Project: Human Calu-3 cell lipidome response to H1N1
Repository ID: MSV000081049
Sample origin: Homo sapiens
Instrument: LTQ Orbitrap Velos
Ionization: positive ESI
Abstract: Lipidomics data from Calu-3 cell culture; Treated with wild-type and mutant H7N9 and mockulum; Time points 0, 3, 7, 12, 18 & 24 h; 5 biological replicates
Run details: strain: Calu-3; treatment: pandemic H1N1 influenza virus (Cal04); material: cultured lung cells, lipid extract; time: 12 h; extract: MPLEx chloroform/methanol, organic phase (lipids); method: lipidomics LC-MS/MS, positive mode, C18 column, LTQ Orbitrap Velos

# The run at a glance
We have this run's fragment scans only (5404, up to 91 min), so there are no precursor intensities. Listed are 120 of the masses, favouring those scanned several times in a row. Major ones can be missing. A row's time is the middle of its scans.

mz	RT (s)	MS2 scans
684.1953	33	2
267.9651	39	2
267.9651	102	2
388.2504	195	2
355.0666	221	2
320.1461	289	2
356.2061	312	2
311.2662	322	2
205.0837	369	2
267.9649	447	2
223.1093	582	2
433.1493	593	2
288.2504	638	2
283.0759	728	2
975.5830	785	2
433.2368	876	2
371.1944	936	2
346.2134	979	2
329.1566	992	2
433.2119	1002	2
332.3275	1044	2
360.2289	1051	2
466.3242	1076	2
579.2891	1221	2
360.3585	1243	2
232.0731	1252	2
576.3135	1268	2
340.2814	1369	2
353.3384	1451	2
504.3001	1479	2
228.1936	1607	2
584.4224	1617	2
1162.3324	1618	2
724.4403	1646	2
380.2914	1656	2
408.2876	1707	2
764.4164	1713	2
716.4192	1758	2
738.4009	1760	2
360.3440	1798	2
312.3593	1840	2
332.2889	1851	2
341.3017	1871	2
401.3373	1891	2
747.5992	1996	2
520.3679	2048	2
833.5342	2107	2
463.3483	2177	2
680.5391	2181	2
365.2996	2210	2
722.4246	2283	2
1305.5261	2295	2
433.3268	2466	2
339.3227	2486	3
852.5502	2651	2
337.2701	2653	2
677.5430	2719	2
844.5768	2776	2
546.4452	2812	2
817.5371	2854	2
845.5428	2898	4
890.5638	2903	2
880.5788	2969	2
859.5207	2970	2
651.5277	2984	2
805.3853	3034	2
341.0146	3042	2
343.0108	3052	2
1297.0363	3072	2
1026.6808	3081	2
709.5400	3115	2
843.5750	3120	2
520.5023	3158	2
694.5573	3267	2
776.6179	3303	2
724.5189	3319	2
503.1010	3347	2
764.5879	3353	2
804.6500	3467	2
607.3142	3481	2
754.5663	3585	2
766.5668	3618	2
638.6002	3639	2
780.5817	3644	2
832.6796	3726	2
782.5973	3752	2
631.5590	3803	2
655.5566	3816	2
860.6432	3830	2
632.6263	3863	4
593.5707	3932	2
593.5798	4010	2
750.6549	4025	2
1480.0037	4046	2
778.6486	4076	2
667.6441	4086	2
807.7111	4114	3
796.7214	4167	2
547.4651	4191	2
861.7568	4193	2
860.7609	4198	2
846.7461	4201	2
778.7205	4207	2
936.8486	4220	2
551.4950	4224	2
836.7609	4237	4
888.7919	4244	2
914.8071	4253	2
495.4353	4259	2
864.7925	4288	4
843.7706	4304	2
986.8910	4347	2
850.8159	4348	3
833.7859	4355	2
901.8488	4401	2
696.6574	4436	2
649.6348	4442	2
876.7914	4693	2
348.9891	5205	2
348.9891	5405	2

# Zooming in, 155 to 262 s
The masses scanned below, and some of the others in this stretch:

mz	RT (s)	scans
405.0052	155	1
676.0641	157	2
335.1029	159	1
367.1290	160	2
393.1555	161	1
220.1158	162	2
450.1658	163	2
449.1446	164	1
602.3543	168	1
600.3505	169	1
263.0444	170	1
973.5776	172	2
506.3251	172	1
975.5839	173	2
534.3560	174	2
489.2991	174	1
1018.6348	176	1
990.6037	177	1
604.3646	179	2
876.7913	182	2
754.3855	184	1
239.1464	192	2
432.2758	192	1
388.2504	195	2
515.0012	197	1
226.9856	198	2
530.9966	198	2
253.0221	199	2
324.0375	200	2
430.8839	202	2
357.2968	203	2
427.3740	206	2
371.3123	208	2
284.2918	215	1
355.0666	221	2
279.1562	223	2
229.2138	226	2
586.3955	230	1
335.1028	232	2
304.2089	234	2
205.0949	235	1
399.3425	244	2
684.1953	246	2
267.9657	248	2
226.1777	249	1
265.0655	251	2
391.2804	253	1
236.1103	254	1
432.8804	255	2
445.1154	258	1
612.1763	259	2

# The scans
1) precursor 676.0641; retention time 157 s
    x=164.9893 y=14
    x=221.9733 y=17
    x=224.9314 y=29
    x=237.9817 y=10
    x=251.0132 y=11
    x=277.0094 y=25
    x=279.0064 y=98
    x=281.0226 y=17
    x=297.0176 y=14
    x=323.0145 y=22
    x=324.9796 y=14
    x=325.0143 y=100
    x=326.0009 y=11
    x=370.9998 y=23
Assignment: Formula: undetermined. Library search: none.

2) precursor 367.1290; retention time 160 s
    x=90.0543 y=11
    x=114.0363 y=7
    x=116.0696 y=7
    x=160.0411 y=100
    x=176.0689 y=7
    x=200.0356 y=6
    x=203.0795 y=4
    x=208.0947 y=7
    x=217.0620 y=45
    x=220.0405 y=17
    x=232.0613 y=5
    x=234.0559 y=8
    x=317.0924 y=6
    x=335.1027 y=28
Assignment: Likely COC(=O)C(NC(=O)Cc1ccccc1)C1NC(C(=O)O)C(C)(C)S1 (C17H22N2O5S, [M+H]+).
Ranked candidates for C17H22N2O5S [M+H]+: COC(=O)C(NC(=O)Cc1ccccc1)C1NC(C(=O)O)C(C)(C)S1 (0.72); not listed (0.28)
Assigned peaks: 335.1027 C16H19N2O4S+ (loss of CH4O); 317.0924 C16H17N2O3S+; 234.0559 C12H12NO2S+ (loss of C5H11NO3); 232.0613 C9H14NO4S+ (piece *C(C(=O)OC)C1NC(C(=O)O)C(C)(C)S1); 220.0405 C11H10NO2S+ (loss of C6H13NO3); 208.0947 C11H14NO3+ (piece *C(NC(=O)Cc1ccccc1)C(=O)OC); 203.0795 C11H11N2O2+ (loss of C6H12O3S); 200.0356 C8H10NO3S+ (loss of C9H13NO2); 176.0689 C10H10NO2+ (loss of C7H13NO3S); 160.0411 C6H10NO2S+ (piece *C1NC(C(=O)O)C(C)(C)S1); 116.0696 C5H10NO2+; 114.0363 C5H8NS+; 90.0543 C3H8NO2+

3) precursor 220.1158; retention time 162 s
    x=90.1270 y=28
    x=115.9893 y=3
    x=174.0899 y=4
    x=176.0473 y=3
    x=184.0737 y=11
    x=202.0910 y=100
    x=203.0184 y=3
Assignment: Ion formula probably C9H18NO5+. Much of the strong signal is not assigned to this ion.

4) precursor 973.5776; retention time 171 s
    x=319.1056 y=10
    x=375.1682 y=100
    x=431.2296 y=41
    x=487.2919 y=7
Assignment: Ion formula probably C58H87O8P2+.
Assigned peaks: 487.2919 C29H44O4P+; 431.2296 C25H36O4P+; 375.1682 C21H28O4P+; 319.1056 C17H20O4P+

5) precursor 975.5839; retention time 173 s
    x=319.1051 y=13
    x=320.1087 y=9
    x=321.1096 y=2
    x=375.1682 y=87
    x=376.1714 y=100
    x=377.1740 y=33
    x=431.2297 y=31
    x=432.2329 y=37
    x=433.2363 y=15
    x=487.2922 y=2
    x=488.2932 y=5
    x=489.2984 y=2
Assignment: Ion formula probably C58H87O8P2+. The selected precursor is its M+2 isotope peak.

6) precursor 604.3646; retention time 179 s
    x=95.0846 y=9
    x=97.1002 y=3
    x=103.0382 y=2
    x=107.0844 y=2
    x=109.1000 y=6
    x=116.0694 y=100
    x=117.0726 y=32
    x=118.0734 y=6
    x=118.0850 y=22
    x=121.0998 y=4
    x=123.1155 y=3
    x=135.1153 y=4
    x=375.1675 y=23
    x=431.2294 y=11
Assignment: Low-mass fragments fit 118.0850 C5H12NO2+, 116.0694 C5H10NO2+, 109.1000 C8H13+, 95.0846 C7H11+. Formula: undetermined. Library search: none.

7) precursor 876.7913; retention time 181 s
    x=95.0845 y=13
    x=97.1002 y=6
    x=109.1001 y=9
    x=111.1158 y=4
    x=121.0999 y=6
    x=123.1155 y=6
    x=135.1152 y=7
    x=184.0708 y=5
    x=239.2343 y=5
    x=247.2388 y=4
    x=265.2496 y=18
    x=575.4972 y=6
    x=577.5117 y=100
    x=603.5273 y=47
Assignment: Level 3: TG 52:2 | C55H102O6 | [M+NH4]+. Sum composition; the individual chains are not resolved.
Assigned peaks: 603.5273 C39H71O4+; 577.5117 C37H69O4+; 575.4972 C37H67O4+; 265.2496 C18H33O+; 247.2388 C18H31+; 239.2343 C16H31O+; 135.1152 C10H15+; 123.1155 C9H15+; 121.0999 C9H13+; 109.1001 C8H13+; 97.1002 C7H13+; 95.0845 C7H11+

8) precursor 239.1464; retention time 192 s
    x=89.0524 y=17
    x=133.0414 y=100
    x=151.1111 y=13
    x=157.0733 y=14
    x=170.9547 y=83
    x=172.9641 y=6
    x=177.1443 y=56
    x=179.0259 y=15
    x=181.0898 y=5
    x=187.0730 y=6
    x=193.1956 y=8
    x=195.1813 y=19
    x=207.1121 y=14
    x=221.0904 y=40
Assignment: Composition C10H23O6+; not identified further. A better scan would help confirm this. Much of the strong signal is not assigned to this ion.

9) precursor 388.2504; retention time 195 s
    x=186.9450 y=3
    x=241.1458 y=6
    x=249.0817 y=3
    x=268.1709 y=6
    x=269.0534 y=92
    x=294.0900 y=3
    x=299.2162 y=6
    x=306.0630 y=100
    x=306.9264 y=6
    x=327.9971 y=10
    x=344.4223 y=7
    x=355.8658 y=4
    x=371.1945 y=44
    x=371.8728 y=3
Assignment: Composition C16H38NO9+; not identified further. A better scan would help confirm this. Much of the strong signal is not assigned to this ion.

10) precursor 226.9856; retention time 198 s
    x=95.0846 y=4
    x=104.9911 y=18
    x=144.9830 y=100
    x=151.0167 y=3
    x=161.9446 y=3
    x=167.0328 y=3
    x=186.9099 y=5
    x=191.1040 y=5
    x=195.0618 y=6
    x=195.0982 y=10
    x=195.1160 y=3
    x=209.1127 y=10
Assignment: Probably not a sample metabolite as such: salt cluster ion, C4H7O5Na4+.

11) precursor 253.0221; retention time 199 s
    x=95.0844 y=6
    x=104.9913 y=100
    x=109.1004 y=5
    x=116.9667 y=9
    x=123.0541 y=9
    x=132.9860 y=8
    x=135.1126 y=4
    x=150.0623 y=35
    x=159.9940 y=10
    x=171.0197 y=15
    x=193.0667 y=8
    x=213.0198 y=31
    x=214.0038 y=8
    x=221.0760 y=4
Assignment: Formula: undetermined. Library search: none.

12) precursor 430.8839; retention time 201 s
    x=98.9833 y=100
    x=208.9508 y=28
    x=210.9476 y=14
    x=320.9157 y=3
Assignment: Reads as inorganic or metal-containing ion.

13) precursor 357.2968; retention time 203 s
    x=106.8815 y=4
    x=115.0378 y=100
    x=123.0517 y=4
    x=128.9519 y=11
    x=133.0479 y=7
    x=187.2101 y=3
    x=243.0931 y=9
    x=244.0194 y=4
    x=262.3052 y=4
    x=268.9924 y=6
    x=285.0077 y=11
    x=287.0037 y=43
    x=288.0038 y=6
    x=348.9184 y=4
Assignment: C21H41O4+; most likely C21H40O4 as [M+H]+. No structure assigned.
Assigned peaks: 133.0479 C5H9O4+; 115.0378 C5H7O3+

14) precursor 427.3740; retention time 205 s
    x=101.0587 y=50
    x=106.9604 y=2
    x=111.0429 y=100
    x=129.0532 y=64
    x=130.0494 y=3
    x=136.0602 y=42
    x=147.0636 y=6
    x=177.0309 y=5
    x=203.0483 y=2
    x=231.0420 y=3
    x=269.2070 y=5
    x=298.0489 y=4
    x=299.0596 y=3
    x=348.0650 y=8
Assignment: C26H51O4+; most likely C26H50O4 as [M+H]+. No structure assigned.
Ranked candidates for C26H50O4 [M+H]+: bis(8-methylnonyl) hexanedioate, CC(C)CCCCCCCOC(=O)CCCCC(=O)OCCCCCCCC(C)C (0.21); didecyl hexanedioate, CCCCCCCCCCOC(=O)CCCCC(=O)OCCCCCCCCCC (0.08); bis(5-methyl-2-propan-2-ylhexyl) hexanedioate, CC(C)CCC(COC(=O)CCCCC(=O)OCC(CCC(C)C)C(C)C)C(C)C (0.03); not listed (0.68)
Assigned peaks: 147.0636 C6H11O4+; 129.0532 C6H9O3+; 111.0429 C6H7O2+; 101.0587 C5H9O2+

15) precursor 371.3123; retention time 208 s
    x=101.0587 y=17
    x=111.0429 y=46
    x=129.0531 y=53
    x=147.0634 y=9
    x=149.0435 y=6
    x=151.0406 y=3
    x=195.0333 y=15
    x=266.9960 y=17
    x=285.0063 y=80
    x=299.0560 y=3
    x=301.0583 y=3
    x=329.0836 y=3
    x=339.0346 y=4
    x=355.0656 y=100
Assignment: Composition C22H43O4+; not identified further. A better scan would help confirm this. Much of the strong signal is not assigned to this ion.

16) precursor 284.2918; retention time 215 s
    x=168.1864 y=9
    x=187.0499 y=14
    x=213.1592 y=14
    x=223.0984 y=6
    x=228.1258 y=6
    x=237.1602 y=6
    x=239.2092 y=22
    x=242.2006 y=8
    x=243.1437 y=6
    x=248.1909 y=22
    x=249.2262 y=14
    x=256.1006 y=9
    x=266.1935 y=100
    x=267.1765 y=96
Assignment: Ion formula probably C18H38NO+. Much of the strong signal is not assigned to this ion.

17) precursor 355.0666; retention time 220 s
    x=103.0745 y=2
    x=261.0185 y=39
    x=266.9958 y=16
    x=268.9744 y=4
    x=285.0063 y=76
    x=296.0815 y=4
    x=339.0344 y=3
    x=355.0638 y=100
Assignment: Reads as siloxane background ion.

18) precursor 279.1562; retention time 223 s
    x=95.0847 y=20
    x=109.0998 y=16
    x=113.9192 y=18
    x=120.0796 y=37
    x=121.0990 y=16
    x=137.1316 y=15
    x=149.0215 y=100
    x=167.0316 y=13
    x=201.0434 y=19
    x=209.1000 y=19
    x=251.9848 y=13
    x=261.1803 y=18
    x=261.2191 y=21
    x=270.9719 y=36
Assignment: Low-mass fragments fit 120.0796 C8H10N+, 109.0998 C8H13+, 95.0847 C7H11+. Commonly read as 120.0796 (phenylalanine immonium), though other structures fit. Formula: undetermined. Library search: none.

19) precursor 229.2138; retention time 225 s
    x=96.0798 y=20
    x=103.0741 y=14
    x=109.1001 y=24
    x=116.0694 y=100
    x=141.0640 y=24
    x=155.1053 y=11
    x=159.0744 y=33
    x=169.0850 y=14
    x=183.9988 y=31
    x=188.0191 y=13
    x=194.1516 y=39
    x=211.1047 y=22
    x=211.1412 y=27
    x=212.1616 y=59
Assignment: Low-mass fragments fit 103.0741 C5H11O2+. Formula: undetermined. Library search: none.

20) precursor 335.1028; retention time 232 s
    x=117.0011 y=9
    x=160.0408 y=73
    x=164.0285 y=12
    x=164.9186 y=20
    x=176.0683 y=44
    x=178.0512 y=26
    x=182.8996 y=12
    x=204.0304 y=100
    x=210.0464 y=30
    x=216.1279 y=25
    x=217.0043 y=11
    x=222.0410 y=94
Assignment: [M+H]+ of C16H18N2O4S; a weak lead is Penicillin G, CC1(C)SC2C(NC(=O)Cc3ccccc3)C(=O)N2C1C(=O)O or something close to it.
Assigned peaks: 204.0304 C7H10NO4S+ (loss of C9H9N); 178.0512 C6H12NO3S+ (loss of C10H7NO); 176.0683 C10H10NO2+ (loss of C6H9NO2S); 160.0408 C6H10NO2S+ (loss of C10H9NO2)

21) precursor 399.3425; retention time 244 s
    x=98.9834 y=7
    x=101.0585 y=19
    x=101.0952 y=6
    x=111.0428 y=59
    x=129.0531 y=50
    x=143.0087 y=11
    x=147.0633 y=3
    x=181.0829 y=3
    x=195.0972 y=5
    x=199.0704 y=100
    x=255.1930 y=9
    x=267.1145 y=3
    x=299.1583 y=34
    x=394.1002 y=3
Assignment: Composition C24H47O4+; not identified further. Much of the strong signal is not assigned to this ion.

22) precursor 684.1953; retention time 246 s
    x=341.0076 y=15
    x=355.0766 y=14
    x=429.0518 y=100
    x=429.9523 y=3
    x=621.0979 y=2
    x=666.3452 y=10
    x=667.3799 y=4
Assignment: Reads as siloxane background ion. A better scan would help confirm this.

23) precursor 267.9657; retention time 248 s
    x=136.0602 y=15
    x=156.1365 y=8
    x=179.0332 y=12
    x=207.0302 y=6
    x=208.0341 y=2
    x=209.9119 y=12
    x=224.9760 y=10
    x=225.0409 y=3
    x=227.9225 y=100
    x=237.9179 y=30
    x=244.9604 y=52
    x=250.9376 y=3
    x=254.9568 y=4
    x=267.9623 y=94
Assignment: Reads as inorganic or metal-containing ion.

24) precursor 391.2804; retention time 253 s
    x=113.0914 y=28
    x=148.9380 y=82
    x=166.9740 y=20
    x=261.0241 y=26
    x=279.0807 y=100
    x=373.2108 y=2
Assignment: Ion formula probably C24H39O4+. Much of the strong signal is not assigned to this ion.

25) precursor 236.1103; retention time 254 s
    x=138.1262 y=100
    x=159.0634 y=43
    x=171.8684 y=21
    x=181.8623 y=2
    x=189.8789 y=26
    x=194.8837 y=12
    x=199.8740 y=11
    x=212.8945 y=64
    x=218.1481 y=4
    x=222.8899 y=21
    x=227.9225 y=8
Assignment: Low-mass fragments fit 159.0634 C7H11O4+, 138.1262 C9H16N+. Formula: undetermined. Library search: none.

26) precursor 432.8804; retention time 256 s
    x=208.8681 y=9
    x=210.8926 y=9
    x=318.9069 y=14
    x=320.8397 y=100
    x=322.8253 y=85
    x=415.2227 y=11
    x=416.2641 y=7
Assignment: Reads as inorganic or metal-containing ion. A better scan would help confirm this.

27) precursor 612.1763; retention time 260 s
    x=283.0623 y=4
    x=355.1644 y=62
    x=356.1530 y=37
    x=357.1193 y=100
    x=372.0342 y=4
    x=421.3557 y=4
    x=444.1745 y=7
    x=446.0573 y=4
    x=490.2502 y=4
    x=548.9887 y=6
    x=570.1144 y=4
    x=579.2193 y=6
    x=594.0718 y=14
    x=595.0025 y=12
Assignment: Tentative formulas, best first: C29H30N3O12+, score 0.16. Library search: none.

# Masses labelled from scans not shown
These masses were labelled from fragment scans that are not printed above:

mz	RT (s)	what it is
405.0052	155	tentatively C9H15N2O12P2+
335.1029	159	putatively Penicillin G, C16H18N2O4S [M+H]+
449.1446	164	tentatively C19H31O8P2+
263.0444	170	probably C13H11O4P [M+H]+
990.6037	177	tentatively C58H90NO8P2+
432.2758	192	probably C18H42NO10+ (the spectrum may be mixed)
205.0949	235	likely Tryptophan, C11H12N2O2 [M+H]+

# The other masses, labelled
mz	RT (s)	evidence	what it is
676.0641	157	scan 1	no label
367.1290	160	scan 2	likely COC(=O)C(NC(=O)Cc1ccccc1)C1NC(C(=O)O)C(C)(C)S1, C17H22N2O5S [M+H]+
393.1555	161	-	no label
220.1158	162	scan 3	tentatively C9H18NO5+ (the spectrum may be mixed)
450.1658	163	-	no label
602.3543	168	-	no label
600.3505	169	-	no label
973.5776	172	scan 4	tentatively C58H87O8P2+
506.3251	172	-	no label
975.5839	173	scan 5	perhaps an isotope peak of C58H87O8P2+
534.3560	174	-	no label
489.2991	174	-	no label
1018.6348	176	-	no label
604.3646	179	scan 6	no label
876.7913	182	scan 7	TG 52:2, C55H102O6 [M+NH4]+
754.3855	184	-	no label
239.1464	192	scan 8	probably C10H23O6+ (the spectrum may be mixed)
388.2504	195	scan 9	probably C16H38NO9+ (the spectrum may be mixed)
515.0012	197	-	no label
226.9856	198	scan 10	probably a salt cluster ion
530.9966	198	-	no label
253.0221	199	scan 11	no label
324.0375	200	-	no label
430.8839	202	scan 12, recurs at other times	probably an inorganic or metal-containing ion (perhaps background, or a peak's tail)
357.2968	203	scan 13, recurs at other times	probably C21H40O4 [M+H]+ (perhaps background, or a peak's tail)
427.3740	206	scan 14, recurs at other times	probably C26H50O4 [M+H]+ (perhaps background, or a peak's tail)
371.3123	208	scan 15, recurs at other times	probably C22H43O4+ (the spectrum may be mixed) (perhaps background, or a peak's tail)
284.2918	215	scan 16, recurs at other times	tentatively C18H38NO+ (the spectrum may be mixed) (perhaps background, or a peak's tail)
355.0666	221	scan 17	probably a siloxane background ion
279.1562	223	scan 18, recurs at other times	no label (perhaps background, or a peak's tail)
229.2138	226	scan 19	no label
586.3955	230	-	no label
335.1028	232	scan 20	tentatively Penicillin G or an isomer, C16H18N2O4S [M+H]+
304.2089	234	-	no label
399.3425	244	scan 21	probably C24H47O4+ (the spectrum may be mixed)
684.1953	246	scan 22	probably a siloxane background ion
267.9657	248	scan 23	probably an inorganic or metal-containing ion
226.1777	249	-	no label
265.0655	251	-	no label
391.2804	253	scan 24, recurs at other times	tentatively C24H39O4+ (the spectrum may be mixed) (perhaps background, or a peak's tail)
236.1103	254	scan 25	no label
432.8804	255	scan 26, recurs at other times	probably an inorganic or metal-containing ion (perhaps background, or a peak's tail)
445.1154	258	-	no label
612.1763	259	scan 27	no label